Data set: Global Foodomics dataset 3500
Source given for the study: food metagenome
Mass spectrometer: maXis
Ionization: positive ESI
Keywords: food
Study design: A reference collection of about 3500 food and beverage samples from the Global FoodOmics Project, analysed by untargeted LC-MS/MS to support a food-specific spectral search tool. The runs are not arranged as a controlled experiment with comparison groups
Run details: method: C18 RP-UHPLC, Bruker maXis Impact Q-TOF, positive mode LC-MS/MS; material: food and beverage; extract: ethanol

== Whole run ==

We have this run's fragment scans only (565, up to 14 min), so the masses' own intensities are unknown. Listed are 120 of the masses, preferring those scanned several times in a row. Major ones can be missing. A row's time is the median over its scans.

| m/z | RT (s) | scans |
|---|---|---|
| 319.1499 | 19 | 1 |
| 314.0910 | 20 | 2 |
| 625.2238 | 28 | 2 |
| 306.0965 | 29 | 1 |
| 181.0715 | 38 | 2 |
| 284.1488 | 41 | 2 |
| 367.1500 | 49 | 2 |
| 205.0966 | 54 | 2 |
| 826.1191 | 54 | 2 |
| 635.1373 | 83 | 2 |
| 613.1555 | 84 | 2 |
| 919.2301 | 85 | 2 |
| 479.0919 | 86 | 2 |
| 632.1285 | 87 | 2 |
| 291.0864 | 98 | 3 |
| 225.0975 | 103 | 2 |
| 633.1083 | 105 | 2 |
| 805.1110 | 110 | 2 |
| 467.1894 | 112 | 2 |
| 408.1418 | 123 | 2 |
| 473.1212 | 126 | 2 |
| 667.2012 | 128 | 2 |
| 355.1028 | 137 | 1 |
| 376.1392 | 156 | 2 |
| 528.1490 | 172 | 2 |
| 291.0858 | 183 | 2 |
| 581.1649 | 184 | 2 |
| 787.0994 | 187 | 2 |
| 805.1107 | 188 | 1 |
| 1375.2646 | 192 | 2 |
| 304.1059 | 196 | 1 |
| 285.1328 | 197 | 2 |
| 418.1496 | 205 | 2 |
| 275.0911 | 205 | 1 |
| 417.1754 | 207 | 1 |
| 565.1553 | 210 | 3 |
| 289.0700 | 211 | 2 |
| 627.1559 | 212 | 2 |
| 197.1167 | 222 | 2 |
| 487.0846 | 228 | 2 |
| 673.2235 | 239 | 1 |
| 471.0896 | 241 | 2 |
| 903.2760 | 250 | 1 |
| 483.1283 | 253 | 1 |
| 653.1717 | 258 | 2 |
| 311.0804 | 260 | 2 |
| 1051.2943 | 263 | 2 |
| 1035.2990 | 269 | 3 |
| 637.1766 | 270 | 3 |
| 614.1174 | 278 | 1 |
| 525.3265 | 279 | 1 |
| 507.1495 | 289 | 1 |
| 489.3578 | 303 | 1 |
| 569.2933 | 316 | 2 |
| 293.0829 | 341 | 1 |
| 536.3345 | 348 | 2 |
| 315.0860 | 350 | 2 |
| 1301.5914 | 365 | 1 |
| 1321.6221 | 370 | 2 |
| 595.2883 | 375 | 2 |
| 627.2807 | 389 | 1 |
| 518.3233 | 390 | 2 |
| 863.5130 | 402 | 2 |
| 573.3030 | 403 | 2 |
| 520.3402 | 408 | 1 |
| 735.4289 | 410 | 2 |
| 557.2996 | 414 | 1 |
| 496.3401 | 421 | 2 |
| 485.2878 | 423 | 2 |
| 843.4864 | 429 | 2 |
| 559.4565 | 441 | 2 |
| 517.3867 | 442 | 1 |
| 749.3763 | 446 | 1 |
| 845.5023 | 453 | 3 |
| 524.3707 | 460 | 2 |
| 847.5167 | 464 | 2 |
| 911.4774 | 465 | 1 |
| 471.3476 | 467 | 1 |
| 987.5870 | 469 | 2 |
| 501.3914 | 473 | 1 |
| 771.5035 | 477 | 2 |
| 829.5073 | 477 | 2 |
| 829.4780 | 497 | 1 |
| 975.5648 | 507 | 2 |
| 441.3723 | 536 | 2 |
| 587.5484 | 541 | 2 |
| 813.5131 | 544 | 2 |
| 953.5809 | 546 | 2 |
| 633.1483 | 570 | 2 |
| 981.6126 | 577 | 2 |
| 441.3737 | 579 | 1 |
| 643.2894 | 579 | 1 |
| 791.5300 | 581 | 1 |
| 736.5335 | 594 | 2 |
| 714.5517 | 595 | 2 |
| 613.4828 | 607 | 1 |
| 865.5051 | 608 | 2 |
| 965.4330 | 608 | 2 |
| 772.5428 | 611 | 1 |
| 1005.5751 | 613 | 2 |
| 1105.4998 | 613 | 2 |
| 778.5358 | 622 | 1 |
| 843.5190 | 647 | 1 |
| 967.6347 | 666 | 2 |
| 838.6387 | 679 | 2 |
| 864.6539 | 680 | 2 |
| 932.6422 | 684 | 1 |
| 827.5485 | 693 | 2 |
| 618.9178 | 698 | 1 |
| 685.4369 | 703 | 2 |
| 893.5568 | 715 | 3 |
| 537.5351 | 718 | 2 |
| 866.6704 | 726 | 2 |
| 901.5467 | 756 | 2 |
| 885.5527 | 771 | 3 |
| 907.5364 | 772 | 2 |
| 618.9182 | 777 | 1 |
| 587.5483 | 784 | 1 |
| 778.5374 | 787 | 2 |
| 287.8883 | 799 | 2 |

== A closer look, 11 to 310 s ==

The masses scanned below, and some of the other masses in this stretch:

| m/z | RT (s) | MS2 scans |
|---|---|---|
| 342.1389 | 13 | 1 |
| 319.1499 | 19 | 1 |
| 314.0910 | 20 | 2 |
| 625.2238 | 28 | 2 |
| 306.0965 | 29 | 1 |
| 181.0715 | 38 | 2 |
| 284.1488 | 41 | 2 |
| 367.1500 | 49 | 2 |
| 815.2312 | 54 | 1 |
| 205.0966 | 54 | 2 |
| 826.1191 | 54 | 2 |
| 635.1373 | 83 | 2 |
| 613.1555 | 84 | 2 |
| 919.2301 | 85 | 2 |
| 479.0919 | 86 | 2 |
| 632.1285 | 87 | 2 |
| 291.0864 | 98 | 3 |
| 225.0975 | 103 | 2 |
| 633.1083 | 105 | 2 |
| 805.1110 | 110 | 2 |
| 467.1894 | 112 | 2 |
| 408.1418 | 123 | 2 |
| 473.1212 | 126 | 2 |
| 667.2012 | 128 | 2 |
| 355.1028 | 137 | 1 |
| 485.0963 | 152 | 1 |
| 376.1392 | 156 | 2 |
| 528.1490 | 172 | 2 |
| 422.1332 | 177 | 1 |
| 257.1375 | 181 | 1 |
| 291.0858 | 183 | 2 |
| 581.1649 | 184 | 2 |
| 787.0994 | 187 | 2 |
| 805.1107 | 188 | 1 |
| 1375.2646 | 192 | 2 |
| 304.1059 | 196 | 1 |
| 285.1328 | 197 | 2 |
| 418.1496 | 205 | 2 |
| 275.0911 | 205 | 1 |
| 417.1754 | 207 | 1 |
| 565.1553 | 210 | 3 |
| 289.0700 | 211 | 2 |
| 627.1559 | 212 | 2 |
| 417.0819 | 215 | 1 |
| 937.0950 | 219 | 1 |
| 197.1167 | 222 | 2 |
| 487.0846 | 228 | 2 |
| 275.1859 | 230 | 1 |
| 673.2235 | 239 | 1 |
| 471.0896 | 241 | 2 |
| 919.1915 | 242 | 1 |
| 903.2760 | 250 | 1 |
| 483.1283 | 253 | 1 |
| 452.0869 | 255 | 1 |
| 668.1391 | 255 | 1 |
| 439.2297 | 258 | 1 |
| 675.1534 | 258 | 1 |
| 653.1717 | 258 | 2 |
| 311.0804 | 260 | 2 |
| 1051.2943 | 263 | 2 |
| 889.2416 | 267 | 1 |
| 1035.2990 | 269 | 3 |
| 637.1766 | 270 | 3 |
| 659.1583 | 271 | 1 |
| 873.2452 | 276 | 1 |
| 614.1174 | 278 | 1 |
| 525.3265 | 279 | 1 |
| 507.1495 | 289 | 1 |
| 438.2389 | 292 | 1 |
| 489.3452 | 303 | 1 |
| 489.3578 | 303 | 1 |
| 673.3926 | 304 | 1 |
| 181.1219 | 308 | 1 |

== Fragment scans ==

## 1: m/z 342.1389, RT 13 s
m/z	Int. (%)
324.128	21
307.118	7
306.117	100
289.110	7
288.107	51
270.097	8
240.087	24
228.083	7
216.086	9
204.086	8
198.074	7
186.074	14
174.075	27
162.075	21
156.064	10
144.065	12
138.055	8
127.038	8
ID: C12H24NO10+; most likely C12H23NO10 as [M+H]+. No structure assigned. Estimated probability 0.97.
Fragment ions: 324.128 = C12H22NO9+; 306.117 = C12H20NO8+; 288.107 = C12H18NO7+; 270.097 = C12H16NO6+; 240.087 = C11H14NO5+; 216.086 = C9H14NO5+; 204.086 = C8H14NO5+; 186.074 = C8H12NO4+; 174.075 = C7H12NO4+; 162.075 = C6H12NO4+; 156.064 = C7H10NO3+; 144.065 = C6H10NO3+; 138.055 = C7H8NO2+; 127.038 = C6H7O3+

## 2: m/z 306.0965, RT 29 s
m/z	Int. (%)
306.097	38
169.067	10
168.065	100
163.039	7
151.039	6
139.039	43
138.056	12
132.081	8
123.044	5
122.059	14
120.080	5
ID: C15H16NO6+; most likely C15H15NO6 as [M+H]+. No structure assigned. Estimated probability 0.95.
Fragment ions: 306.097 = C15H16NO6+ (precursor); 168.065 = C8H10NO3+; 163.039 = C9H7O3+; 151.039 = C8H7O3+; 139.039 = C7H7O3+; 138.056 = C7H8NO2+; 132.081 = C9H10N+; 123.044 = C7H7O2+; 122.059 = C7H8NO+; 120.080 = C8H10N+
Ranked candidates for C15H15NO6 [M+H]+: Nc1c(O)cc(C2Oc3cc(O)cc(O)c3CC2O)cc1O (15%); Nc1cc(C2Oc3cc(O)cc(O)c3CC2O)cc(O)c1O (in silico) (4%); something else (81%)

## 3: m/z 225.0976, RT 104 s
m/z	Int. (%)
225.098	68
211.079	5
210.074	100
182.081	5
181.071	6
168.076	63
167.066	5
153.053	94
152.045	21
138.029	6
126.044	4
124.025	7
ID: C9H13N4O3+; most likely C9H12N4O3 as [M+H]+. No structure assigned. Estimated probability 0.99.
Fragment ions: 225.098 = C9H13N4O3+ (precursor); 210.074 = C8H10N4O3+•; 181.071 = C7H9N4O2+; 168.076 = C7H10N3O2+; 153.053 = C6H7N3O2+•; 152.045 = C6H6N3O2+; 138.029 = C5H4N3O2+

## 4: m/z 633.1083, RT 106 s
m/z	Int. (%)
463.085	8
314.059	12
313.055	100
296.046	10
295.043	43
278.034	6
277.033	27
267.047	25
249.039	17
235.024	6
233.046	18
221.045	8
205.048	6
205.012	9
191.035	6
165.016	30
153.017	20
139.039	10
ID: C28H25O17+; most likely C28H24O17 as [M+H]+. No structure assigned. Estimated probability 0.96.
Fragment ions: 463.085 = C21H19O12+; 313.055 = C13H13O9+; 295.043 = C13H11O8+; 277.033 = C13H9O7+; 249.039 = C12H9O6+; 235.024 = C11H7O6+; 221.045 = C11H9O5+; 205.048 = C11H9O4+; 153.017 = C7H5O4+; 139.039 = C7H7O3+
Ranked candidates for C28H24O17 [M+H]+: O=C(OC1Cc2c(O)cc3c(c2OC1c1cc(O)c(O)c(O)c1)C1(O)C(=O)OC(C(O)CO)C1(O)O3)c1cc(O)c(O)c(O)c1 (37%); O=C1OC(C(O)COc2c(O)cc(O)c3c2OC(c2cc(O)c(O)c(O)c2)C(OC(=O)c2cc(O)c(O)c(O)c2)C3)C(O)=C1O (3%); something else (60%)

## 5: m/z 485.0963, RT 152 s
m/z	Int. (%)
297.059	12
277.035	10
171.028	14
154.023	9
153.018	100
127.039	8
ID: Likely O=C(OCC1OC(OC(=O)c2cc(O)c(O)c(O)c2)C(O)C(O)C1O)c1cc(O)c(O)c(O)c1 or a close isomer (C20H20O14, [M+H]+). Estimated probability 0.81.
Fragment ions: 297.059 = C13H13O8+; 277.035 = C13H9O7+; 171.028 = C7H7O5+; 153.018 = C7H5O4+; 127.039 = C6H7O3+

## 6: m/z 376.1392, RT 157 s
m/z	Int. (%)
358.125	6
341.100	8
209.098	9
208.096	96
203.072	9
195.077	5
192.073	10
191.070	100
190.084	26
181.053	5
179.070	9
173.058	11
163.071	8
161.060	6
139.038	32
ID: C19H22NO7+; most likely C19H21NO7 as [M+H]+. No structure assigned. Estimated probability 0.99.
Fragment ions: 358.125 = C19H20NO6+; 341.100 = C19H17O6+; 208.096 = C11H14NO3+; 191.070 = C11H11O3+; 190.084 = C11H12NO2+; 179.070 = C10H11O3+; 173.058 = C11H9O2+; 161.060 = C10H9O2+; 139.038 = C7H7O3+

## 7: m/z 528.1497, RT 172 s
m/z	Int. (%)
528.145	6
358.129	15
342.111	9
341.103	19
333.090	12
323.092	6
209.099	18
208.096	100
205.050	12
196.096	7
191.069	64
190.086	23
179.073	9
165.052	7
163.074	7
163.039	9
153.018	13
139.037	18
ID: C26H26NO11+; most likely C26H25NO11 as [M+H]+. No structure assigned. Estimated probability 0.99. Class: Flavonoids.
Fragment ions: 528.145 = C26H26NO11+ (precursor); 358.129 = C19H20NO6+; 342.111 = C22H16NO3+; 333.090 = C24H13O2+; 323.092 = C19H15O5+; 208.096 = C11H14NO3+; 205.050 = C11H9O4+; 196.096 = C10H14NO3+; 191.069 = C11H11O3+; 190.086 = C11H12NO2+; 163.074 = C10H11O2+; 163.039 = C9H7O3+; 153.018 = C7H5O4+
Ranked candidates for C26H25NO11 [M+H]+: O=C(OC1Cc2c(O)cc(O)c(C3CCCN3)c2OC1c1cc(O)c(O)c(O)c1)c1cc(O)c(O)c(O)c1 (in silico) (16%); O=C(OC1Cc2c(cc(O)c(C3CCCN3)c2O)OC1c1cc(O)c(O)c(O)c1)c1cc(O)c(O)c(O)c1 (in silico) (4%); something else (80%)

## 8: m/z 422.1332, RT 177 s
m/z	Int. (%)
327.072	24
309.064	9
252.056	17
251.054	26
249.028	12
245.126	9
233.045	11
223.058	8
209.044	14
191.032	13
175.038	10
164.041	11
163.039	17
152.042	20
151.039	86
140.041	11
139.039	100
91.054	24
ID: Fragments with one fitting formula: 139.039 C7H7O3+, 91.054 C7H7+. Possible markers: 91.054 (benzyl or tropylium). Tentative formulas, best first: C22H20N3O6+, score 0.15. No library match.

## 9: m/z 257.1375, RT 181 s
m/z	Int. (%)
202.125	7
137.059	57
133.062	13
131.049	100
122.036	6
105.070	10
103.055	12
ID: C13H21O5+; most likely C13H20O5 as [M+H]+. No structure assigned. Estimated probability 0.97.
Fragment ions: 137.059 = C8H9O2+; 131.049 = C9H7O+; 105.070 = C8H9+; 103.055 = C8H7+
Ranked candidates for C13H20O5 [M+H]+: 2-[4-(3-Hydroxypropyl)-2-methoxyphenoxy]-1,3-propanediol, COc1cc(CCCO)ccc1OC(CO)CO (38%); COc1cc(CCC(O)CC(O)CO)ccc1O (in silico) (7%); 6-(3-hydroxy-4-methoxyphenyl)hexane-1,2,4-triol, COc1ccc(CCC(O)CC(O)CO)cc1O (3%); something else (52%)

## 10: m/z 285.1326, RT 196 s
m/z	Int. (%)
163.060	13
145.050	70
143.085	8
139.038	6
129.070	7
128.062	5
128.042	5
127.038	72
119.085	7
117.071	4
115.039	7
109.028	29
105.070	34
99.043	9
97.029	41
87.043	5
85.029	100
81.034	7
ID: Formula C14H20O6, ion [M+H]+. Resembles Phenylethyl 2-Glucoside (OCC1OC(OCCc2ccccc2)C(O)C(O)C1O) but not peak for peak; possibly an isomer.
Fragment ions: 145.050 = C6H9O4+; 129.070 = C10H9+; 127.038 = C6H7O3+; 119.085 = C9H11+; 115.039 = C5H7O3+; 109.028 = C6H5O2+; 105.070 = C8H9+; 97.029 = C5H5O2+; 87.043 = C4H7O2+; 85.029 = C4H5O2+; 81.034 = C5H5O+

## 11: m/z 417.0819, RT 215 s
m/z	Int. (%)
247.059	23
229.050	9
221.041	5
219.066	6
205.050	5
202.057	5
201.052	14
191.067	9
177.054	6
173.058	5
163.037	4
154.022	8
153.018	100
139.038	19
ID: Composition C20H17O10+; not identified further. Estimated probability 0.99.
Fragment ions: 247.059 = C13H11O5+; 229.050 = C13H9O4+; 219.066 = C12H11O4+; 205.050 = C11H9O4+; 177.054 = C10H9O3+; 173.058 = C11H9O2+; 153.018 = C7H5O4+; 139.038 = C7H7O3+

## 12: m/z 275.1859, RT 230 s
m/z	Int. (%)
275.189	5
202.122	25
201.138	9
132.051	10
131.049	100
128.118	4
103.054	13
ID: C15H23N4O+; most likely C15H22N4O as [M+H]+. No structure assigned. Estimated probability 0.94.
Fragment ions: 275.189 = C15H23N4O+ (precursor); 202.122 = C13H16NO+; 201.138 = C13H17N2+; 131.049 = C9H7O+; 128.118 = C6H14N3+; 103.054 = C8H7+
Ranked candidates for C15H22N4O [M+H]+: CNC(=N)NCCCCNC(=O)C=Cc1ccccc1 (in silico) (22%); something else (78%)

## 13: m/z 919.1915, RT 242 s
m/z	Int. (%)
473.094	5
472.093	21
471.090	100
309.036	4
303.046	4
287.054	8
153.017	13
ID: Composition C42H40NaO22+; not identified further. Estimated probability 0.98.
Fragment ions: 309.036 = C15H10NaO6+; 303.046 = C13H12NaO7+; 153.017 = C7H5O4+

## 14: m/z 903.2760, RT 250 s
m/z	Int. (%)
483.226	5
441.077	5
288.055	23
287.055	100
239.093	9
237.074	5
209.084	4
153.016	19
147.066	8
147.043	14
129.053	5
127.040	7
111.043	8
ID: C39H51O24+; most likely C39H50O24 as [M+H]+. No structure assigned. Estimated probability 0.98.
Fragment ions: 287.055 = C15H11O6+; 237.074 = C12H13O5+; 147.043 = C9H7O2+; 111.043 = C6H7O2+
Ranked candidates for C39H50O24 [M+H]+: CC1OC(OCC2OC(Oc3c(-c4ccc(O)cc4)oc4cc(OC5OC(CO)C(O)C(O)C5OC5OC(C)C(O)C(O)C5O)cc(O)c4c3=O)C(O)C(O)C2O)C(O)C(O)C1O (6%); CC1OC(OCC2OC(Oc3c(-c4ccc(O)cc4)oc4cc(O)cc(O)c4c3=O)C(OC3OC(C)C(O)C(OC4OC(CO)C(O)C(O)C4O)C3O)C(O)C2O)C(O)C(O)C1O (4%); CC1OC(OCC2OC(OC3C(O)C(C)OC(OC4C(Oc5c(-c6ccc(O)cc6)oc6cc(O)cc(O)c6c5=O)OC(CO)C(O)C4O)C3O)C(O)C(O)C2O)C(O)C(O)C1O (3%); something else (87%)

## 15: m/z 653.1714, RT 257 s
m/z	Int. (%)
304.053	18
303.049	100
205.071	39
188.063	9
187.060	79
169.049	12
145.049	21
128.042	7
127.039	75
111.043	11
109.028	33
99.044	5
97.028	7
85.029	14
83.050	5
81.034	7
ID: Composition C29H33O17+; not identified further. Estimated probability 0.99. Class: Flavonoids.
Fragment ions: 303.049 = C15H11O7+; 205.071 = C8H13O6+; 187.060 = C8H11O5+; 169.049 = C8H9O4+; 145.049 = C6H9O4+; 127.039 = C6H7O3+; 111.043 = C6H7O2+; 109.028 = C6H5O2+; 99.044 = C5H7O2+; 97.028 = C5H5O2+; 85.029 = C4H5O2+; 83.050 = C5H7O+; 81.034 = C5H5O+

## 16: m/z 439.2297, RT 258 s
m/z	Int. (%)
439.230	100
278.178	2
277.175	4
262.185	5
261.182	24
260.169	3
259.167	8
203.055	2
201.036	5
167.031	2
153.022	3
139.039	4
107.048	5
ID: C21H36NaO8+; most likely C21H36O8 as [M+Na]+. No structure assigned. Estimated probability 0.95.
Fragment ions: 439.230 = C21H36NaO8+ (precursor); 277.175 = C15H26NaO3+; 261.182 = C15H26NaO2+; 259.167 = C15H24NaO2+; 203.055 = C8H11O6+; 201.036 = C6H10NaO6+; 167.031 = C6H8NaO4+; 139.039 = C7H7O3+; 107.048 = C7H7O+

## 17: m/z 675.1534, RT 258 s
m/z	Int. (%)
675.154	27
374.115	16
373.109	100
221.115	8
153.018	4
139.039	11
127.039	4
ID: [M+Na]+ of C29H32O17; a weak lead is CC(=O)OC1C(Oc2c(-c3ccc(O)c(O)c3)oc3cc(O)cc(O)c3c2=O)OC(COC2OC(C)C(O)C(O)C2O)C(O)C1O or something close to it. Estimated probability 0.52.
Fragment ions: 675.154 = C29H32NaO17+ (precursor); 153.018 = C7H5O4+; 139.039 = C7H7O3+; 127.039 = C6H7O3+
Ranked candidates for C29H32O17 [M+Na]+: CC(=O)OC1C(Oc2c(-c3ccc(O)c(O)c3)oc3cc(O)cc(O)c3c2=O)OC(COC2OC(C)C(O)C(O)C2O)C(O)C1O (19%); CC(=O)OCC1OC(OC2C(C)OC(Oc3c(-c4ccc(O)c(O)c4)oc4cc(O)cc(O)c4c3=O)C(O)C2O)C(O)C(O)C1O (4%); something else (77%)

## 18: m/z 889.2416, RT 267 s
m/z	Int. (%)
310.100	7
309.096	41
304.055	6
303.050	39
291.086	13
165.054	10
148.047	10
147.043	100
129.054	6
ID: [M+H]+ of camelliquercetiside C (C41H44O22); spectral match. C(=CC(=O)OC1C(Oc2c(-c3ccc(O)c(O)c3)oc3cc(O)cc(O)c3c2=O)OC(COC2OC(C)C(O)C(O)C2O)C(O)C1OC1OCC(O)C(O)C1O)c1ccc(O)cc1 No standard was run, so an isomer is possible.
Fragment ions: 309.096 = C15H17O7+; 303.050 = C15H11O7+; 291.086 = C15H15O6+; 165.054 = C9H9O3+; 147.043 = C9H7O2+; 129.054 = C6H9O3+

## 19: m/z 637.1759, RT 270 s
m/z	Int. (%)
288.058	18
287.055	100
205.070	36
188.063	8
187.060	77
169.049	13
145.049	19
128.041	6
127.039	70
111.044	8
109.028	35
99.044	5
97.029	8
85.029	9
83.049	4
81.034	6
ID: Composition C29H33O16+; not identified further. Estimated probability 0.98. Class: Flavonoids.
Fragment ions: 287.055 = C15H11O6+; 205.070 = C8H13O6+; 187.060 = C8H11O5+; 169.049 = C8H9O4+; 145.049 = C6H9O4+; 127.039 = C6H7O3+; 111.044 = C6H7O2+; 109.028 = C6H5O2+; 99.044 = C5H7O2+; 97.029 = C5H5O2+; 85.029 = C4H5O2+; 83.049 = C5H7O+; 81.034 = C5H5O+

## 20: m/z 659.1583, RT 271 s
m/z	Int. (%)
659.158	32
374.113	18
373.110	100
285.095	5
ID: [M+Na]+ of C29H32O16; a weak lead is CC(=O)OC1C(O)C(CO)OC(Oc2c(-c3ccc(O)cc3)oc3cc(O)cc(O)c3c2=O)C1OC1OC(C)C(O)C(O)C1O or something close to it. Estimated probability 0.52.

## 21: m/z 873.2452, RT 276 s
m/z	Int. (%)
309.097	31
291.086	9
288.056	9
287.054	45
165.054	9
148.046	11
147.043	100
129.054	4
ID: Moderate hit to camellikaempferoside A, CC1OC(OCC2OC(Oc3c(-c4ccc(O)cc4)oc4cc(O)cc(O)c4c3=O)C(OC(=O)C=Cc3ccc(O)cc3)C(OC3OCC(O)C(O)C3O)C2O)C(O)C(O)C1O; C41H44O21 as [M+H]+. The formula is firmer than the structure.
Fragment ions: 309.097 = C15H17O7+; 291.086 = C15H15O6+; 287.054 = C15H11O6+; 165.054 = C9H9O3+; 147.043 = C9H7O2+; 129.054 = C6H9O3+

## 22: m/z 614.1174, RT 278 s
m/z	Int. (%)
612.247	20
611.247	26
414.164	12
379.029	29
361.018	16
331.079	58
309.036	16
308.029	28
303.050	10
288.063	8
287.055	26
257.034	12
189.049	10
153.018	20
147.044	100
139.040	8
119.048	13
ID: Tentative formulas, best first: C25H28NO15S+, score 0.22. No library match.

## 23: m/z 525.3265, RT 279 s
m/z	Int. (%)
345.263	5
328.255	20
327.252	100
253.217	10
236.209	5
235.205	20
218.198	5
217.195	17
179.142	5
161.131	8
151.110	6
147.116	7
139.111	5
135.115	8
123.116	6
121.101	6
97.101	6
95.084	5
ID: C25H49O11+; most likely C25H48O11 as [M+H]+. No structure assigned. Estimated probability 0.97.
Fragment ions: 345.263 = C19H37O5+; 327.252 = C19H35O4+; 253.217 = C16H29O2+; 235.205 = C16H27O+; 217.195 = C16H25+; 179.142 = C12H19O+; 161.131 = C12H17+; 151.110 = C10H15O+; 147.116 = C11H15+; 139.111 = C9H15O+; 123.116 = C9H15+; 121.101 = C9H13+; 97.101 = C7H13+; 95.084 = C7H11+

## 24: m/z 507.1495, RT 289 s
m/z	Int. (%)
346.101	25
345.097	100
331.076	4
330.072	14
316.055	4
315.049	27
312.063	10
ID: C24H27O12+; most likely C24H26O12 as [M+H]+. No structure assigned. Estimated probability 0.97.
Fragment ions: 345.097 = C18H17O7+; 330.072 = C17H14O7+•; 315.049 = C16H11O7+

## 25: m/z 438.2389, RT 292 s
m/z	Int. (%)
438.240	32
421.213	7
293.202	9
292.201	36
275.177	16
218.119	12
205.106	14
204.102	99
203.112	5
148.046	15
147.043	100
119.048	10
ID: Formula C25H31N3O4, ion [M+H]+. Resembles Dicoumaroyl Spermidine (O=C(C=Cc1ccc(O)cc1)NCCCCNCCCNC(=O)C=Cc1ccc(O)cc1) but not peak for peak; possibly an isomer.
Fragment ions: 438.240 = C25H32N3O4+ (precursor); 421.213 = C25H29N2O4+; 292.201 = C16H26N3O2+; 275.177 = C21H23+; 204.102 = C12H14NO2+; 147.043 = C9H7O2+; 119.048 = C8H7O+

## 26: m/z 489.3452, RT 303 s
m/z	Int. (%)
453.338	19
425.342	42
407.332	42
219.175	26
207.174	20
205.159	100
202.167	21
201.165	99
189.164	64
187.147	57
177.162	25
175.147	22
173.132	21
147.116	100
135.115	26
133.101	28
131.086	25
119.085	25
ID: Fragments with one fitting formula: 173.132 C13H17+, 133.101 C10H13+, 131.086 C10H11+, 119.085 C9H11+. Tentative formulas, best first: C26H49O8+, score 0.11. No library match.

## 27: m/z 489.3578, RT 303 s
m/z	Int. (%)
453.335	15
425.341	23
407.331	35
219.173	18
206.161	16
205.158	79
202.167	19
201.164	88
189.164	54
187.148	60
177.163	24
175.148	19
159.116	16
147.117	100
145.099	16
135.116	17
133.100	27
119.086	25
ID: [M+H]+ of euscaphic acid (C30H48O5); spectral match. CC1CCC2(C(=O)O)CCC3(C)C(=CCC4C5(C)CC(O)C(O)C(C)(C)C5CCC43C)C2C1(C)O The isomer arjunic acid (CC1(C)CCC2(C(=O)O)CCC3(C)C(=CCC4C5(C)CC(O)C(O)C(C)(C)C5CCC43C)C2C1O) fits about as well.
Fragment ions: 425.341 = C29H45O2+; 407.331 = C29H43O+; 219.173 = C15H23O+; 205.158 = C14H21O+; 201.164 = C15H21+; 189.164 = C14H21+; 187.148 = C14H19+; 177.163 = C13H21+; 175.148 = C13H19+; 159.116 = C12H15+; 147.117 = C11H15+; 135.116 = C10H15+; 133.100 = C10H13+; 119.086 = C9H11+

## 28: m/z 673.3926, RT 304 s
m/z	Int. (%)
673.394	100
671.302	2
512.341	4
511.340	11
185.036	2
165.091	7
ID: C36H58NaO10+; most likely C36H58O10 as [M+Na]+. No structure assigned. Estimated probability 0.93.
Fragment ions: 673.394 = C36H58NaO10+ (precursor); 165.091 = C10H13O2+
Ranked candidates for C36H58O10 [M+Na]+: Pedunculoside, CC1CCC2(C(=O)OC3OC(CO)C(O)C(O)C3O)CCC3(C)C(=CCC4C5(C)CCC(O)C(C)(CO)C5CCC43C)C2C1(C)O (7%); CC1C(CO)CCC2(C(=O)OC3OC(CO)C(O)C(O)C3O)CCC3(C)C(=CCC4C5(C)CC(O)C(O)C(C)(C)C5CCC43C)C12 (4%); Rosamultin, CC1CCC2(C(=O)OC3OC(CO)C(O)C(O)C3O)CCC3(C)C(=CCC4C5(C)CC(O)C(O)C(C)(C)C5CCC43C)C2C1(C)O (3%); something else (86%)

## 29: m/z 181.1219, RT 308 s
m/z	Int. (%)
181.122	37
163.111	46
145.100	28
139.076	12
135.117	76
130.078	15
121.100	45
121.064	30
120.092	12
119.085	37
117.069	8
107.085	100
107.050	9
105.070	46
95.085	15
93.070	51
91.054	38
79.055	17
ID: Tentative: Dihydroactinidiolide (C11H16O2, [M+H]+), CC1(C)CCCC2(C)OC(=O)C=C12, or a close isomer.
Fragment ions: 181.122 = C11H17O2+ (precursor); 163.111 = C11H15O+; 145.100 = C11H13+; 139.076 = C8H11O2+; 135.117 = C10H15+; 130.078 = C10H10+•; 121.100 = C9H13+; 121.064 = C8H9O+; 120.092 = C9H12+•; 119.085 = C9H11+; 117.069 = C9H9+; 107.085 = C8H11+; 107.050 = C7H7O+; 105.070 = C8H9+; 95.085 = C7H11+; 93.070 = C7H9+; 91.054 = C7H7+; 79.055 = C6H7+

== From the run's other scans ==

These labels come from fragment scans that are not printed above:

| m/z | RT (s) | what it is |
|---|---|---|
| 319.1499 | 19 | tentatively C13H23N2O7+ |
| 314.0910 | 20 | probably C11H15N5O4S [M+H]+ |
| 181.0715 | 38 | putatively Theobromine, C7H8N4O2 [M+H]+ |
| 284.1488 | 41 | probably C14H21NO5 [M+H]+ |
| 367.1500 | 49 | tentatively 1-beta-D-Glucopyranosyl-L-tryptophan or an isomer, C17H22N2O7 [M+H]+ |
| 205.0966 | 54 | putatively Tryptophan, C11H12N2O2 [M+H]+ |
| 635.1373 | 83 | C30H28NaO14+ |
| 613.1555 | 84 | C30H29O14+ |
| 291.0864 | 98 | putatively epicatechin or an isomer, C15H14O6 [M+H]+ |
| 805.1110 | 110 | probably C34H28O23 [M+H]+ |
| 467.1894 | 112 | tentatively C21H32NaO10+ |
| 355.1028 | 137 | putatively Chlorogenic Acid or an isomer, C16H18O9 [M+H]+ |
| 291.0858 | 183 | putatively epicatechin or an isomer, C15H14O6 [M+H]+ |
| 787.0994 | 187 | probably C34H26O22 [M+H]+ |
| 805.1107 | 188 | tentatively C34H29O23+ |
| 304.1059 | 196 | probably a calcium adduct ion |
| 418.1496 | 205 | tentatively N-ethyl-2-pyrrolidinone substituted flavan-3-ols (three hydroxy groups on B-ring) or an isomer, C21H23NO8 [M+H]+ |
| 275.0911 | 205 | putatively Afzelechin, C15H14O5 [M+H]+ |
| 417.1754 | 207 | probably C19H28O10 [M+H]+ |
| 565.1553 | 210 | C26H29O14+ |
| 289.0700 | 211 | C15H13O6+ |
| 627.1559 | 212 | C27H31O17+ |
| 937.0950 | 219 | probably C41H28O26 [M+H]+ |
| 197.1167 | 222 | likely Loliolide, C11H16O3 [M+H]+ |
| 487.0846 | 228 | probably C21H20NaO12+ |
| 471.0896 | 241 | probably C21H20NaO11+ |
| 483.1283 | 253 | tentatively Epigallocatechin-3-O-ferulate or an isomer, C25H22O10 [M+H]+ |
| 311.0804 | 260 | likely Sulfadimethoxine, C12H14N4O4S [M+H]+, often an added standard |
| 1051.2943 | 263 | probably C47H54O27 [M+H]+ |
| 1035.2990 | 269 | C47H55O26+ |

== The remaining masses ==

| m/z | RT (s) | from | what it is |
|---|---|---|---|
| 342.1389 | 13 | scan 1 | probably C12H23NO10 [M+H]+ |
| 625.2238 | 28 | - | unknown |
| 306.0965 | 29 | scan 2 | probably C15H15NO6 [M+H]+ |
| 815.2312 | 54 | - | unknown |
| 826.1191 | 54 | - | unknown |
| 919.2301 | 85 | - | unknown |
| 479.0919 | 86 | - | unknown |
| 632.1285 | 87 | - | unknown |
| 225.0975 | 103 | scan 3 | probably C9H12N4O3 [M+H]+ |
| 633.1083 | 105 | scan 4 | probably C28H24O17 [M+H]+ |
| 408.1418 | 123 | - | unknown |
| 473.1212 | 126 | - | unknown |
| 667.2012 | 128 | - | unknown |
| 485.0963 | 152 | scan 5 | likely O=C(OCC1OC(OC(=O)c2cc(O)c(O)c(O)c2)C(O)C(O)C1O)c1cc(O)c(O)c(O)c1 or an isomer, C20H20O14 [M+H]+ |
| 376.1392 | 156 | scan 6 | probably C19H21NO7 [M+H]+ |
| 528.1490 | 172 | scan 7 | probably C26H25NO11 [M+H]+ |
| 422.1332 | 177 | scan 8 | unknown |
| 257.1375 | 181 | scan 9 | probably C13H20O5 [M+H]+ |
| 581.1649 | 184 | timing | probably [2M+H]+ of the molecule that gives 291.0858 (putatively epicatechin or an isomer) |
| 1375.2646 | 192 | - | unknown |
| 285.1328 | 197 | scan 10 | tentatively Phenylethyl 2-Glucoside or an isomer, C14H20O6 [M+H]+ |
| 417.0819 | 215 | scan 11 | C20H17O10+ |
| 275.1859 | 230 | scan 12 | probably C15H22N4O [M+H]+ |
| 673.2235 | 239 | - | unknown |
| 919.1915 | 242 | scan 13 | C42H40NaO22+ |
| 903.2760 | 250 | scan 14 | probably C39H50O24 [M+H]+ |
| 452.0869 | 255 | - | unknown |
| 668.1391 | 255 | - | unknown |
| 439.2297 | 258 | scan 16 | probably C21H36O8 [M+Na]+ |
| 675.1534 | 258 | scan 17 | tentatively CC(=O)OC1C(Oc2c(-c3ccc(O)c(O)c3)oc3cc(O)cc(O)c3c2=O)OC(COC2OC(C)C(O)C(O)C2O)C(O)C1O or an isomer, C29H32O17 [M+Na]+ |
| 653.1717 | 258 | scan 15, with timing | probably [M+H]+ of the molecule that gives 675.1534 (C29H32O17) |
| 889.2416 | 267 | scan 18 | putatively camelliquercetiside C or an isomer, C41H44O22 [M+H]+ |
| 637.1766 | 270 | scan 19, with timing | probably [M+H]+ of the molecule that gives 659.1583 (C29H32O16) |
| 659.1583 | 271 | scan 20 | tentatively CC(=O)OC1C(O)C(CO)OC(Oc2c(-c3ccc(O)cc3)oc3cc(O)cc(O)c3c2=O)C1OC1OC(C)C(O)C(O)C1O or an isomer, C29H32O16 [M+Na]+ |
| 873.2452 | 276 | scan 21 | tentatively camellikaempferoside A or an isomer, C41H44O21 [M+H]+ |
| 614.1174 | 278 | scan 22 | unknown |
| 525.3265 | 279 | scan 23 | probably C25H48O11 [M+H]+ |
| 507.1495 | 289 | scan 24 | probably C24H26O12 [M+H]+ |
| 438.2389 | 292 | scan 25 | tentatively Dicoumaroyl Spermidine or an isomer, C25H31N3O4 [M+H]+ |
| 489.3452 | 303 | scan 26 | unknown |
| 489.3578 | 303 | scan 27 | putatively euscaphic acid or an isomer, C30H48O5 [M+H]+ |
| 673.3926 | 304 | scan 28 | probably C36H58O10 [M+Na]+ |
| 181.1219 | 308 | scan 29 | tentatively Dihydroactinidiolide or an isomer, C11H16O2 [M+H]+ |

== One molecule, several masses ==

- At 183 s, 2 masses probably come from one molecule, putatively epicatechin or an isomer (C15H14O6): 291.0858 [M+H]+ and 581.1649 [2M+H]+.
- At 258 s, 2 masses probably come from one molecule, tentatively CC(=O)OC1C(Oc2c(-c3ccc(O)c(O)c3)oc3cc(O)cc(O)c3c2=O)OC(COC2OC(C)C(O)C(O)C2O)C(O)C1O or an isomer (C29H32O17): 675.1534 [M+Na]+ and 653.1717 [M+H]+.
- At 271 s, 2 masses probably come from one molecule, tentatively CC(=O)OC1C(O)C(CO)OC(Oc2c(-c3ccc(O)cc3)oc3cc(O)cc(O)c3c2=O)C1OC1OC(C)C(O)C(O)C1O or an isomer (C29H32O16): 659.1583 [M+Na]+ and 637.1766 [M+H]+.